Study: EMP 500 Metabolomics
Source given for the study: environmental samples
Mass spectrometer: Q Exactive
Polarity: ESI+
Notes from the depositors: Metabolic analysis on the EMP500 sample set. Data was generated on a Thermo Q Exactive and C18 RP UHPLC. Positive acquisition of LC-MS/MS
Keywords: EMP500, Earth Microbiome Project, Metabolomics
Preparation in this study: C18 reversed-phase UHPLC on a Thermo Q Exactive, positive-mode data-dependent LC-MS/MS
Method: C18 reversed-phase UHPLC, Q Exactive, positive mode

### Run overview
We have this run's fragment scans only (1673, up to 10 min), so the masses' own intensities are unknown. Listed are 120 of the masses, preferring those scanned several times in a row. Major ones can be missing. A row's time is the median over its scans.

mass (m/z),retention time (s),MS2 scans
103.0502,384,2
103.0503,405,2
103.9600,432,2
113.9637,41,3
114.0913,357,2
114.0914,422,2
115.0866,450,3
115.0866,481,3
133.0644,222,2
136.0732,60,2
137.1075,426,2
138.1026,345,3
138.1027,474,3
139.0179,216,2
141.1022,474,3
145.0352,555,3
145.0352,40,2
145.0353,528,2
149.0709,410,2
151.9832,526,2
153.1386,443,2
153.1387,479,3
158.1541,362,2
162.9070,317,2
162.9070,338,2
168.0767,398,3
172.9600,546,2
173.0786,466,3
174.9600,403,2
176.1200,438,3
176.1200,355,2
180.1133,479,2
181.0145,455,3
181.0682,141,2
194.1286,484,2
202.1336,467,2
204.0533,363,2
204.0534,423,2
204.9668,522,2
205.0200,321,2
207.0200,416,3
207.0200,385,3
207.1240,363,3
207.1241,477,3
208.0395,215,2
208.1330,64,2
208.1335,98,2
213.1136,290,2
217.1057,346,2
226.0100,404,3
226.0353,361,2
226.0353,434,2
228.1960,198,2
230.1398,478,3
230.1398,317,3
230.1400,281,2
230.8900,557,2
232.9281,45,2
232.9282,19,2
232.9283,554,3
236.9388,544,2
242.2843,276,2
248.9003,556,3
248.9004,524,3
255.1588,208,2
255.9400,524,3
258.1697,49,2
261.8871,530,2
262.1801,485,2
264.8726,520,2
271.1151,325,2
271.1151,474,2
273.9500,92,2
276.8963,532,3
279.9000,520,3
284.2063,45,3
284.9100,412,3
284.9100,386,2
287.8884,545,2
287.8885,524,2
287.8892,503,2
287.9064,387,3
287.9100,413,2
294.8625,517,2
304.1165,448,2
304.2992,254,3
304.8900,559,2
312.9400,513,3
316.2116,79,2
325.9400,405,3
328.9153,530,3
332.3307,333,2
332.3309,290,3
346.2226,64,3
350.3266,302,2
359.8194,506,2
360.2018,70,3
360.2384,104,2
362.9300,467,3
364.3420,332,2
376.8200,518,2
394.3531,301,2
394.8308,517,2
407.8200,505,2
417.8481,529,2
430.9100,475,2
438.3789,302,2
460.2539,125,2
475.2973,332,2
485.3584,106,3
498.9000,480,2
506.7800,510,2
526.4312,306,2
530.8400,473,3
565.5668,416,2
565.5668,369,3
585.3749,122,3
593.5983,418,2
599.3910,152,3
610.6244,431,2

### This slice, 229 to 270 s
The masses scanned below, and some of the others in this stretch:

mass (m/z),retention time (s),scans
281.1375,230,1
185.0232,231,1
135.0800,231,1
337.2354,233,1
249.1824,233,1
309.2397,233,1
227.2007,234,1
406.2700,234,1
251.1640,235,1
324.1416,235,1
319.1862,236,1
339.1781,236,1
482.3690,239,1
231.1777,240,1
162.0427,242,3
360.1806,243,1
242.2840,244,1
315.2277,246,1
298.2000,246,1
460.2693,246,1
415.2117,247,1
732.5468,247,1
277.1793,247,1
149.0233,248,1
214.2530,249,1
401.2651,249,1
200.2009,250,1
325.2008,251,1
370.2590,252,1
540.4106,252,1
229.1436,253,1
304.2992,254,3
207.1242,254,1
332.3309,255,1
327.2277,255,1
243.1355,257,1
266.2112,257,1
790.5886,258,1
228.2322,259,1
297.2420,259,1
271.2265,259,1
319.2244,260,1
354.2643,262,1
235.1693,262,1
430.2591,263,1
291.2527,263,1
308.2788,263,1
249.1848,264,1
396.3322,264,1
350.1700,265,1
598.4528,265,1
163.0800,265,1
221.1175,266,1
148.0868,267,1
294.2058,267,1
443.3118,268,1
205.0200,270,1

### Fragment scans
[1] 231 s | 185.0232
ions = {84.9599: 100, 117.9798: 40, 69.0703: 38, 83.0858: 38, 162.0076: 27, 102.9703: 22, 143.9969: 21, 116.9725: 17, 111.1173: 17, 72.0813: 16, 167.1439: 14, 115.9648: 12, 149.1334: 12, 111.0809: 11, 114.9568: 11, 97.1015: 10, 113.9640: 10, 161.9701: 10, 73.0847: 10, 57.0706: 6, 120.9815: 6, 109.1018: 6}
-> Likely inorganic or metal-containing ion. A better scan would help confirm this. Confidence 0.78.

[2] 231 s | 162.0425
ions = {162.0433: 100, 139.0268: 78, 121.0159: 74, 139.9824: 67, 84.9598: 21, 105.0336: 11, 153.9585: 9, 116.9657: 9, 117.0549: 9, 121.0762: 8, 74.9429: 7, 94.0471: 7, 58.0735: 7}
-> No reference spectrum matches. No formula scored well.

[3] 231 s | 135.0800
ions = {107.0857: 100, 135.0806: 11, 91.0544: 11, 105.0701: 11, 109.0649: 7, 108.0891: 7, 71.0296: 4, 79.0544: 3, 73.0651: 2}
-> Ion C9H11O+, likely [M+H]+ of C9H10O; structure open. Confidence 0.88. Likely class: Benzene and substituted derivatives.
Candidates for C9H10O [M+H]+, with the chance of each: 0.15 3,4-Dimethylbenzaldehyde, Cc1ccc(C=O)cc1C; 0.07 2,4-Dimethylbenzaldehyde, Cc1ccc(C=O)c(C)c1; 0.04 3,5-Dimethylbenzaldehyde, Cc1cc(C)cc(C=O)c1; 0.74 something else
Annotated peaks: 135.0806 = C9H11O+ (precursor); 109.0649 = C7H9O+; 107.0857 = C8H11+; 105.0701 = C8H9+; 91.0544 = C7H7+

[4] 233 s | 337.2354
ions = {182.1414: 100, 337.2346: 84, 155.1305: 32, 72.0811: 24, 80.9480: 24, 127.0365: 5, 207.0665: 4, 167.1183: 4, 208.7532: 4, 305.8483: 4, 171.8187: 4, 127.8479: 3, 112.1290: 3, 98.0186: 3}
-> Composition C18H34NaO4+; not identified further. A better scan would help confirm this. Much of the strong signal is not assigned to this ion.

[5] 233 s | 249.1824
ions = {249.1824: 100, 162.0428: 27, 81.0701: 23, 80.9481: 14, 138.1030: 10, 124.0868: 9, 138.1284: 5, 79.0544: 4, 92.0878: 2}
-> Composition C14H26NaO2+; not identified further. This ion alone may not settle the call.

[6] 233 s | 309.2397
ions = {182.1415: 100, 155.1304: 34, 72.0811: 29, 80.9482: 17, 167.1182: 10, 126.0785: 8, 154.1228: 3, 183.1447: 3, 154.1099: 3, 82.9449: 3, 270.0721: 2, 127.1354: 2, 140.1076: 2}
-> Ion formula probably C17H34NaO3+. This ion alone may not settle the call. Much of the strong signal is not assigned to this ion.

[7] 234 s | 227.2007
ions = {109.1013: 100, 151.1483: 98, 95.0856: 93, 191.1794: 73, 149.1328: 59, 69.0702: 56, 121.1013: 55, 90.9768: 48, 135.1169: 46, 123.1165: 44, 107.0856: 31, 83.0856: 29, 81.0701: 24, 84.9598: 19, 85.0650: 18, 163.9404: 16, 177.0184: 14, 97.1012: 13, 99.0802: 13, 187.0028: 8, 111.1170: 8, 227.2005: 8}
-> Composition C14H27O2+; not identified further. Confidence 1.00.
Annotated peaks: 227.2005 = C14H27O2+ (precursor); 191.1794 = C14H23+; 151.1483 = C11H19+; 149.1328 = C11H17+; 123.1165 = C9H15+; 121.1013 = C9H13+; 111.1170 = C8H15+; 109.1013 = C8H13+; 107.0856 = C8H11+; 99.0802 = C6H11O+; 97.1012 = C7H13+; 95.0856 = C7H11+; 85.0650 = C5H9O+; 83.0856 = C6H11+; 81.0701 = C6H9+; 69.0702 = C5H9+

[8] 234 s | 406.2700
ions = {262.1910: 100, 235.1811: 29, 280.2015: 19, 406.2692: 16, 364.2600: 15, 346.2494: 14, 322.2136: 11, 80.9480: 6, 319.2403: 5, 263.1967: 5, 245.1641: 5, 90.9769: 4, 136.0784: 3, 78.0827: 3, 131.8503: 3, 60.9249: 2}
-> Composition C22H36N3O4+; not identified further. Confidence 0.99.
Annotated peaks: 406.2692 = C22H36N3O4+ (precursor); 364.2600 = C20H34N3O3+; 346.2494 = C20H32N3O2+; 322.2136 = C17H28N3O3+; 280.2015 = C15H26N3O2+; 262.1910 = C15H24N3O+; 245.1641 = C15H21N2O+; 235.1811 = C14H23N2O+

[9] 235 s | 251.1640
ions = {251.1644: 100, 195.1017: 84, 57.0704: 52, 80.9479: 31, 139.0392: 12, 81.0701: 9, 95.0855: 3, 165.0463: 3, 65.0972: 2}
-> Ion C15H23O3+, likely [M+H]+ of C15H22O3; structure open. Confidence 0.96. Likely class: Benzene and substituted derivatives.
Annotated peaks: 251.1644 = C15H23O3+ (precursor); 195.1017 = C11H15O3+; 139.0392 = C7H7O3+; 81.0701 = C6H9+; 57.0704 = C4H9+

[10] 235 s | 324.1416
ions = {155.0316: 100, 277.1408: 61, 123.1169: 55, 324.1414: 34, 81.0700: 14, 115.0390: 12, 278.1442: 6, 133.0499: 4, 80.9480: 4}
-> Ion C14H23NNaO6+, likely [M+Na]+ of C14H23NO6; structure open. Confidence 0.97. Likely class: Fatty Acyls.
Annotated peaks: 324.1414 = C14H23NNaO6+ (precursor); 155.0316 = C5H8NaO4+; 133.0499 = C5H9O4+; 123.1169 = C9H15+; 115.0390 = C5H7O3+; 81.0700 = C6H9+

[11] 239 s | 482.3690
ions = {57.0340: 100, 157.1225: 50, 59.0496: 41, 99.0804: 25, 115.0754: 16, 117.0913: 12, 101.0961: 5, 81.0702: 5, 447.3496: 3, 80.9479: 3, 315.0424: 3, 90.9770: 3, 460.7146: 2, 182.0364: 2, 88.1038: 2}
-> Ion C24H52NO8+, likely [M+NH4]+ of C24H48O8; structure open. Confidence 0.88. Likely class: Organooxygen compounds.
Candidates for C24H48O8 [M+NH4]+, with the chance of each: 0.22 C=CCOCC(C)OCC(C)OCC(C)OCC(C)OCC(C)OCC(C)OCC(C)O (in silico); 0.78 something else
Annotated peaks: 157.1225 = C9H17O2+; 117.0913 = C6H13O2+; 115.0754 = C6H11O2+; 101.0961 = C6H13O+; 99.0804 = C6H11O+; 81.0702 = C6H9+; 59.0496 = C3H7O+; 57.0340 = C3H5O+

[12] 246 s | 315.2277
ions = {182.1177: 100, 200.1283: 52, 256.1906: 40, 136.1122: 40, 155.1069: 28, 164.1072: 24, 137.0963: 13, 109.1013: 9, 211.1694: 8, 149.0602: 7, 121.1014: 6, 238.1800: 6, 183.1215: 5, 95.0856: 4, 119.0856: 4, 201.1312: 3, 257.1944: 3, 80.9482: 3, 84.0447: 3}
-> Composition C16H31N2O4+; not identified further. Confidence 1.00.
Annotated peaks: 256.1906 = C14H26NO3+; 238.1800 = C14H24NO2+; 211.1694 = C13H23O2+; 200.1283 = C10H18NO3+; 182.1177 = C10H16NO2+; 164.1072 = C10H14NO+; 155.1069 = C9H15O2+; 149.0602 = C9H9O2+; 137.0963 = C9H13O+; 136.1122 = C9H14N+; 121.1014 = C9H13+; 109.1013 = C8H13+; 95.0856 = C7H11+

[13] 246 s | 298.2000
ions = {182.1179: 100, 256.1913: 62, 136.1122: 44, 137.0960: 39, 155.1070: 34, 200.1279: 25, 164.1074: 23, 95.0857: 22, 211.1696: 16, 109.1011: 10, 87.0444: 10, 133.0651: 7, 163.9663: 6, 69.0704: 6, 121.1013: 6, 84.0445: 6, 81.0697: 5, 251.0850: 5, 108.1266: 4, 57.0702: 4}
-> Ion formula probably C16H28NO4+. Confidence 0.69.
Annotated peaks: 256.1913 = C14H26NO3+; 211.1696 = C13H23O2+; 200.1279 = C10H18NO3+; 182.1179 = C10H16NO2+; 164.1074 = C10H14NO+; 155.1070 = C9H15O2+; 137.0960 = C9H13O+; 136.1122 = C9H14N+; 133.0651 = C9H9O+; 121.1013 = C9H13+; 109.1011 = C8H13+; 95.0857 = C7H11+; 87.0444 = C4H7O2+; 84.0445 = C4H6NO+; 81.0697 = C6H9+; 69.0704 = C5H9+

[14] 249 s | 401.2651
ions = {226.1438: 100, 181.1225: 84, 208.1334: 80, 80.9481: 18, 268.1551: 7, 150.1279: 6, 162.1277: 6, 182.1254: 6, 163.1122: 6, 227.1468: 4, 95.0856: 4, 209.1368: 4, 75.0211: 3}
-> Ion formula probably C20H37N2O6+. Confidence 0.57.
Annotated peaks: 268.1551 = C14H22NO4+; 226.1438 = C12H20NO3+; 208.1334 = C12H18NO2+; 181.1225 = C11H17O2+; 163.1122 = C11H15O+; 162.1277 = C11H16N+; 150.1279 = C10H16N+

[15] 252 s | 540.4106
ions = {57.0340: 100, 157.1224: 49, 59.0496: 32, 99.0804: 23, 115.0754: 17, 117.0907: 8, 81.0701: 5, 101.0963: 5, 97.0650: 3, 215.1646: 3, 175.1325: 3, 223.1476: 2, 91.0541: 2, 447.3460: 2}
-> Ion C27H58NO9+, likely [M+NH4]+ of C27H54O9; structure open. Confidence 0.89. Likely class: Organooxygen compounds.
Candidates for C27H54O9 [M+NH4]+, with the chance of each: 0.19 C=CCOCC(C)OCC(C)OCC(C)OCC(C)OCC(C)OCC(C)OCC(C)OCC(C)O (in silico); 0.03 C=CCOC(C)COC(C)COC(C)COC(C)COC(C)COC(C)COC(C)COC(C)CO (in silico); 0.78 something else
Annotated peaks: 157.1224 = C9H17O2+; 117.0907 = C6H13O2+; 115.0754 = C6H11O2+; 101.0963 = C6H13O+; 99.0804 = C6H11O+; 81.0701 = C6H9+; 59.0496 = C3H7O+; 57.0340 = C3H5O+

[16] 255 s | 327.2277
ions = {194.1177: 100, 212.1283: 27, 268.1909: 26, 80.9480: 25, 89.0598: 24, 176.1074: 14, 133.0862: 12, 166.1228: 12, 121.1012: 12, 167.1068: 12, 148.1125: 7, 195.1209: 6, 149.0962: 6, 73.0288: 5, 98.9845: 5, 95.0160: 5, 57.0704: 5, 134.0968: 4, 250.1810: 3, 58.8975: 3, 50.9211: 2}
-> Ion C17H31N2O4+, likely [M+NH4]+ of C17H27NO4; structure open. Confidence 0.96.
Annotated peaks: 268.1909 = C15H26NO3+; 212.1283 = C11H18NO3+; 194.1177 = C11H16NO2+; 176.1074 = C11H14NO+; 167.1068 = C10H15O2+; 166.1228 = C10H16NO+; 149.0962 = C10H13O+; 148.1125 = C10H14N+; 134.0968 = C9H12N+; 121.1012 = C9H13+; 73.0288 = C3H5O2+; 57.0704 = C4H9+

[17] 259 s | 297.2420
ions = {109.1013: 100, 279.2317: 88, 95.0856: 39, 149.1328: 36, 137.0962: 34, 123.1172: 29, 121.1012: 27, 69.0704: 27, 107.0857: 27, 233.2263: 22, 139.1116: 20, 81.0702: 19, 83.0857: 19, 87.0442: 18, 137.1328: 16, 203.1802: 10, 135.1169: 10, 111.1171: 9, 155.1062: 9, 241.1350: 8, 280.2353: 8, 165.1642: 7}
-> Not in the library, but it fragments like FA 16:1 offset by +42.0106 = +C2H2O. Formula C18H32O3, [M+H]+. The link is tentative.
Annotated peaks: 279.2317 = C18H31O2+; 165.1642 = C12H21+; 155.1062 = C9H15O2+; 149.1328 = C11H17+; 139.1116 = C9H15O+; 137.1328 = C10H17+; 137.0962 = C9H13O+; 135.1169 = C10H15+; 123.1172 = C9H15+; 121.1012 = C9H13+; 111.1171 = C8H15+; 109.1013 = C8H13+; 107.0857 = C8H11+; 95.0856 = C7H11+; 83.0857 = C6H11+; 81.0702 = C6H9+; 69.0704 = C5H9+

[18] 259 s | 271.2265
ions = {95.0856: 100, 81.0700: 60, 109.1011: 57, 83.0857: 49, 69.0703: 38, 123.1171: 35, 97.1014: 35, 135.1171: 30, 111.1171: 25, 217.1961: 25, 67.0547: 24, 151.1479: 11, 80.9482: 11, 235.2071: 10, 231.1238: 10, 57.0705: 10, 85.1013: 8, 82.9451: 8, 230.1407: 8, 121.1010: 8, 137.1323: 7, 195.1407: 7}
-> Ion C16H31O3+, likely [M+H]+ of C16H30O3; structure open. Confidence 0.81.
Annotated peaks: 217.1961 = C16H25+; 151.1479 = C11H19+; 137.1323 = C10H17+; 135.1171 = C10H15+; 123.1171 = C9H15+; 121.1010 = C9H13+; 111.1171 = C8H15+; 109.1011 = C8H13+; 97.1014 = C7H13+; 95.0856 = C7H11+; 85.1013 = C6H13+; 83.0857 = C6H11+; 81.0700 = C6H9+; 69.0703 = C5H9+; 67.0547 = C5H7+; 57.0705 = C4H9+

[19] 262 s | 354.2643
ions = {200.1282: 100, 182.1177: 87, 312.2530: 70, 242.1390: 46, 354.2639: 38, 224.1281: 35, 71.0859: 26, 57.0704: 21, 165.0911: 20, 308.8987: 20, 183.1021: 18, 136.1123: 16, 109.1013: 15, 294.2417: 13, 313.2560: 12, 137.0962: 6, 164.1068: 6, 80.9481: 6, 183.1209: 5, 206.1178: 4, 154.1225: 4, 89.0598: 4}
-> Composition C20H36NO4+; not identified further. Confidence 1.00.
Annotated peaks: 354.2639 = C20H36NO4+ (precursor); 312.2530 = C18H34NO3+; 242.1390 = C12H20NO4+; 224.1281 = C12H18NO3+; 200.1282 = C10H18NO3+; 183.1021 = C10H15O3+; 182.1177 = C10H16NO2+; 165.0911 = C10H13O2+; 164.1068 = C10H14NO+; 137.0962 = C9H13O+; 136.1123 = C9H14N+; 109.1013 = C8H13+; 71.0859 = C5H11+; 57.0704 = C4H9+

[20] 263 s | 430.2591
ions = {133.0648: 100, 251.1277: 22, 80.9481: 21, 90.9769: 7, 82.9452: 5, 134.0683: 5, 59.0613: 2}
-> Ion formula probably C25H36NO5+. This ion alone may not settle the call. Confidence 0.60.
Annotated peaks: 251.1277 = C14H19O4+; 133.0648 = C9H9O+

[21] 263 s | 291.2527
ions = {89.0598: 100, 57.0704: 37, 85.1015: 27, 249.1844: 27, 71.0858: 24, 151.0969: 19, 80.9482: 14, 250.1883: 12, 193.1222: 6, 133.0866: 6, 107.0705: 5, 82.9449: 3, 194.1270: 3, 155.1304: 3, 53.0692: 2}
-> Tentatively 2-[2-(2-decoxyethoxy)ethoxy]ethanol, CCCCCCCCCCOCCOCCOCCO or a related isomer (C16H34O4, [M+H]+). Confidence 0.64. Likely class: Organooxygen compounds.
Annotated peaks: 151.0969 = C6H15O4+; 107.0705 = C4H11O3+; 85.1015 = C6H13+; 71.0858 = C5H11+; 57.0704 = C4H9+

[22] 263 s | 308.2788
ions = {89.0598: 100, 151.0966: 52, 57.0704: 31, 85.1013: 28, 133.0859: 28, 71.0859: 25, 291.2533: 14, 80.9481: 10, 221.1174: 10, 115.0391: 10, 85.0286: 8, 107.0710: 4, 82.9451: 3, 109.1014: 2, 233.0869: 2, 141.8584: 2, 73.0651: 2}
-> Elutes with scan 21, and together they fit one molecule, C16H34O4, as [M+H]+ there and [M+NH4]+ here. So this ion is probably C16H38NO4+.
Candidates for C16H34O4 [M+NH4]+, with the chance of each: 0.49 2-[2-(2-decoxyethoxy)ethoxy]ethanol, CCCCCCCCCCOCCOCCOCCO; 0.14 2-[2-[2-(8-methylnonoxy)ethoxy]ethoxy]ethanol, CC(C)CCCCCCCOCCOCCOCCO; 0.06 2-[2-[2-(3-methylnonoxy)ethoxy]ethoxy]ethanol, CCCCCCC(C)CCOCCOCCOCCO; 0.04 2-[2-[2-(7-methylnonoxy)ethoxy]ethoxy]ethanol, CCC(C)CCCCCCOCCOCCOCCO; 0.27 something else
Annotated peaks: 291.2533 = C16H35O4+; 151.0966 = C6H15O4+; 85.1013 = C6H13+; 85.0286 = C4H5O2+; 71.0859 = C5H11+; 57.0704 = C4H9+

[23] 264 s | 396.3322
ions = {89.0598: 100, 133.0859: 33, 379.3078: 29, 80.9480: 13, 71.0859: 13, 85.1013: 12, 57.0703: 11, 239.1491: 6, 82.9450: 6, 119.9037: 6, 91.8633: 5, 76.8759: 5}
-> Tentatively 2-[2-[2-[2-(2-decoxyethoxy)ethoxy]ethoxy]ethoxy]ethanol, CCCCCCCCCCOCCOCCOCCOCCOCCO or a related isomer (C20H42O6, [M+NH4]+). Confidence 0.50. Likely class: Organooxygen compounds.
Annotated peaks: 239.1491 = C10H23O6+; 133.0859 = C6H13O3+; 89.0598 = C4H9O2+; 85.1013 = C6H13+; 71.0859 = C5H11+; 57.0703 = C4H9+

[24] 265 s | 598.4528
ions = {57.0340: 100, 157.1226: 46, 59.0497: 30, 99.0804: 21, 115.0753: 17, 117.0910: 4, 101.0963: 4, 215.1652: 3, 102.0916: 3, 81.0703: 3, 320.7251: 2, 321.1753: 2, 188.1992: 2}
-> Ion C30H64NO10+, likely [M+NH4]+ of C30H60O10; structure open. Confidence 0.95. Likely class: Organooxygen compounds.
Candidates for C30H60O10 [M+NH4]+, with the chance of each: 0.18 C=CCOCC(C)OCC(C)OCC(C)OCC(C)OCC(C)OCC(C)OCC(C)OCC(C)OCC(C)O (in silico); 0.05 C=CCOC(C)COC(C)COC(C)COC(C)COC(C)COC(C)COC(C)COC(C)COC(C)CO (in silico); 0.77 something else
Annotated peaks: 157.1226 = C9H17O2+; 117.0910 = C6H13O2+; 115.0753 = C6H11O2+; 101.0963 = C6H13O+; 99.0804 = C6H11O+; 59.0497 = C3H7O+; 57.0340 = C3H5O+

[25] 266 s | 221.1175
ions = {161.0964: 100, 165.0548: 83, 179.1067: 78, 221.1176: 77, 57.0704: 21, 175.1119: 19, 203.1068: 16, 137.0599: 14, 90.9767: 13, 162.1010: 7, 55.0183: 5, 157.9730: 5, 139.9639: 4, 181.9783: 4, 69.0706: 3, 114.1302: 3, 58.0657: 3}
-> Composition C13H17O3+; not identified further. Confidence 1.00.
Annotated peaks: 221.1176 = C13H17O3+ (precursor); 203.1068 = C13H15O2+; 179.1067 = C11H15O2+; 175.1119 = C12H15O+; 165.0548 = C9H9O3+; 161.0964 = C11H13O+; 137.0599 = C8H9O2+; 57.0704 = C4H9+; 55.0183 = C3H3O+

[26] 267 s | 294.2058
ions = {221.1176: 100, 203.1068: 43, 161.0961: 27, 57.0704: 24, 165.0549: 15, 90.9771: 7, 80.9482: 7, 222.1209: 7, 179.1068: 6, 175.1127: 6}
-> Composition C17H28NO3+; not identified further. Confidence 1.00. Likely class: Benzene and substituted derivatives.
Annotated peaks: 221.1176 = C13H17O3+; 179.1068 = C11H15O2+; 175.1127 = C12H15O+; 165.0549 = C9H9O3+; 161.0961 = C11H13O+; 57.0704 = C4H9+

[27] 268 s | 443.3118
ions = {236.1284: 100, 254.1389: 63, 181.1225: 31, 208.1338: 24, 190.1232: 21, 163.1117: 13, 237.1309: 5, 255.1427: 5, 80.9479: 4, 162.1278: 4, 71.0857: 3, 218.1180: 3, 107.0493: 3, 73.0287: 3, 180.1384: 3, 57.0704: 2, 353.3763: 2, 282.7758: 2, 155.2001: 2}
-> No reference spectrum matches. Formula candidates: C23H43N2O6+, score 0.80. Under C23H43N2O6+: assigned product ions: 254.1389 C13H20NO4+, 236.1284 C13H18NO3+, 208.1338 C12H18NO2+, 190.1232 C12H16NO+, 181.1225 C11H17O2+, 163.1117 C11H15O+.

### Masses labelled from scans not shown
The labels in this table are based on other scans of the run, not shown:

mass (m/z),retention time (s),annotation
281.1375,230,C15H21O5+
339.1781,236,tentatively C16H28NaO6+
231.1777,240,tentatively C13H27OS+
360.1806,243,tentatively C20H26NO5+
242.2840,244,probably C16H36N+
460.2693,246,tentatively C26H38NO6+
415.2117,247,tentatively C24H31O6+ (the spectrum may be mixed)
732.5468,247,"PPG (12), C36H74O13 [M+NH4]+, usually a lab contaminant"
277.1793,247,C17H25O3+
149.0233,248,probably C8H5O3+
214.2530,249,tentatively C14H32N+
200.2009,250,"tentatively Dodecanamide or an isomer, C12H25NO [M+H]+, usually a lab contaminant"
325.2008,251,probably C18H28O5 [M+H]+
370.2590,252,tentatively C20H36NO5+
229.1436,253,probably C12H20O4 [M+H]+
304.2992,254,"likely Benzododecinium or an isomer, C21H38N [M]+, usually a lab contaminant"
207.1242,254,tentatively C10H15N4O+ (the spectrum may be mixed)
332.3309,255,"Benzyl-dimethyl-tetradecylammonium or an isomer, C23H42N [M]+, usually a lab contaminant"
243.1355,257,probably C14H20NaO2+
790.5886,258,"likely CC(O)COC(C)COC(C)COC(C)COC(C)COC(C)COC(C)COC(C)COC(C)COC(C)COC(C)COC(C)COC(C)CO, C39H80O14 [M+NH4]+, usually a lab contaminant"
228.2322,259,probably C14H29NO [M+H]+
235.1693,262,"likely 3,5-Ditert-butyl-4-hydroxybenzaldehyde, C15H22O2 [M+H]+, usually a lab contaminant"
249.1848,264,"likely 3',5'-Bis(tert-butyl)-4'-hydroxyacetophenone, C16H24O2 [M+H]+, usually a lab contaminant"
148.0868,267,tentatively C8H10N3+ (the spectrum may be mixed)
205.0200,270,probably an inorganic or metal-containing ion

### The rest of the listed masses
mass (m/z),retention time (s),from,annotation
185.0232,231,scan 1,probably an inorganic or metal-containing ion
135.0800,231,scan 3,probably C9H10O [M+H]+
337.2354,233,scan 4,probably C18H34NaO4+ (the spectrum may be mixed)
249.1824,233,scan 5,probably C14H26NaO2+
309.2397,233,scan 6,tentatively C17H34NaO3+ (the spectrum may be mixed)
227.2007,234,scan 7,C14H27O2+
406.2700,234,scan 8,C22H36N3O4+
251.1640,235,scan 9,probably C15H22O3 [M+H]+
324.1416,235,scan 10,probably C14H23NO6 [M+Na]+
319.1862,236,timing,probably [M+NH4]+ of the molecule that gives 324.1416 (C14H23NO6)
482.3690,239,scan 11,probably C24H48O8 [M+NH4]+
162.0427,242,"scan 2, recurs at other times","unknown (perhaps background, or a peak's tail)"
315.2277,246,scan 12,C16H31N2O4+
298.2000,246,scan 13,tentatively C16H28NO4+
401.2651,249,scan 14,tentatively C20H37N2O6+
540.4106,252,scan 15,probably C27H54O9 [M+NH4]+
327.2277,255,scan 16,probably C17H27NO4 [M+NH4]+
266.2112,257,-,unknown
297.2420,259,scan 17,probably C18H32O3 [M+H]+
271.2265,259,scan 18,probably C16H30O3 [M+H]+
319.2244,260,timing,probably [M+Na]+ of the molecule that gives 297.2420 (C18H32O3)
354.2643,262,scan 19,C20H36NO4+
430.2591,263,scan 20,tentatively C25H36NO5+
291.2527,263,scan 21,"tentatively 2-[2-(2-decoxyethoxy)ethoxy]ethanol or an isomer, C16H34O4 [M+H]+, usually a lab contaminant"
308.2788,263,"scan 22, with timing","probably [M+NH4]+ of the molecule that gives 291.2527 (tentatively 2-[2-(2-decoxyethoxy)ethoxy]ethanol or an isomer), usually a lab contaminant"
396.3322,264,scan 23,"tentatively 2-[2-[2-[2-(2-decoxyethoxy)ethoxy]ethoxy]ethoxy]ethanol or an isomer, C20H42O6 [M+NH4]+, usually a lab contaminant"
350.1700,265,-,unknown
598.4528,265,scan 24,probably C30H60O10 [M+NH4]+
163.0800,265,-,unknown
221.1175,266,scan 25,C13H17O3+
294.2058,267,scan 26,C17H28NO3+
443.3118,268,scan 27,unknown

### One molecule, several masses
- At 235 s, 2 masses probably come from one molecule, C14H23NO6: 324.1416 [M+Na]+ and 319.1862 [M+NH4]+.
- At 259 s, 2 masses probably come from one molecule, C18H32O3: 297.2420 [M+H]+ and 319.2244 [M+Na]+.
- At 263 s, 2 masses probably come from one molecule, tentatively 2-[2-(2-decoxyethoxy)ethoxy]ethanol or an isomer (C16H34O4), usually a lab contaminant: 291.2527 [M+H]+ and 308.2788 [M+NH4]+.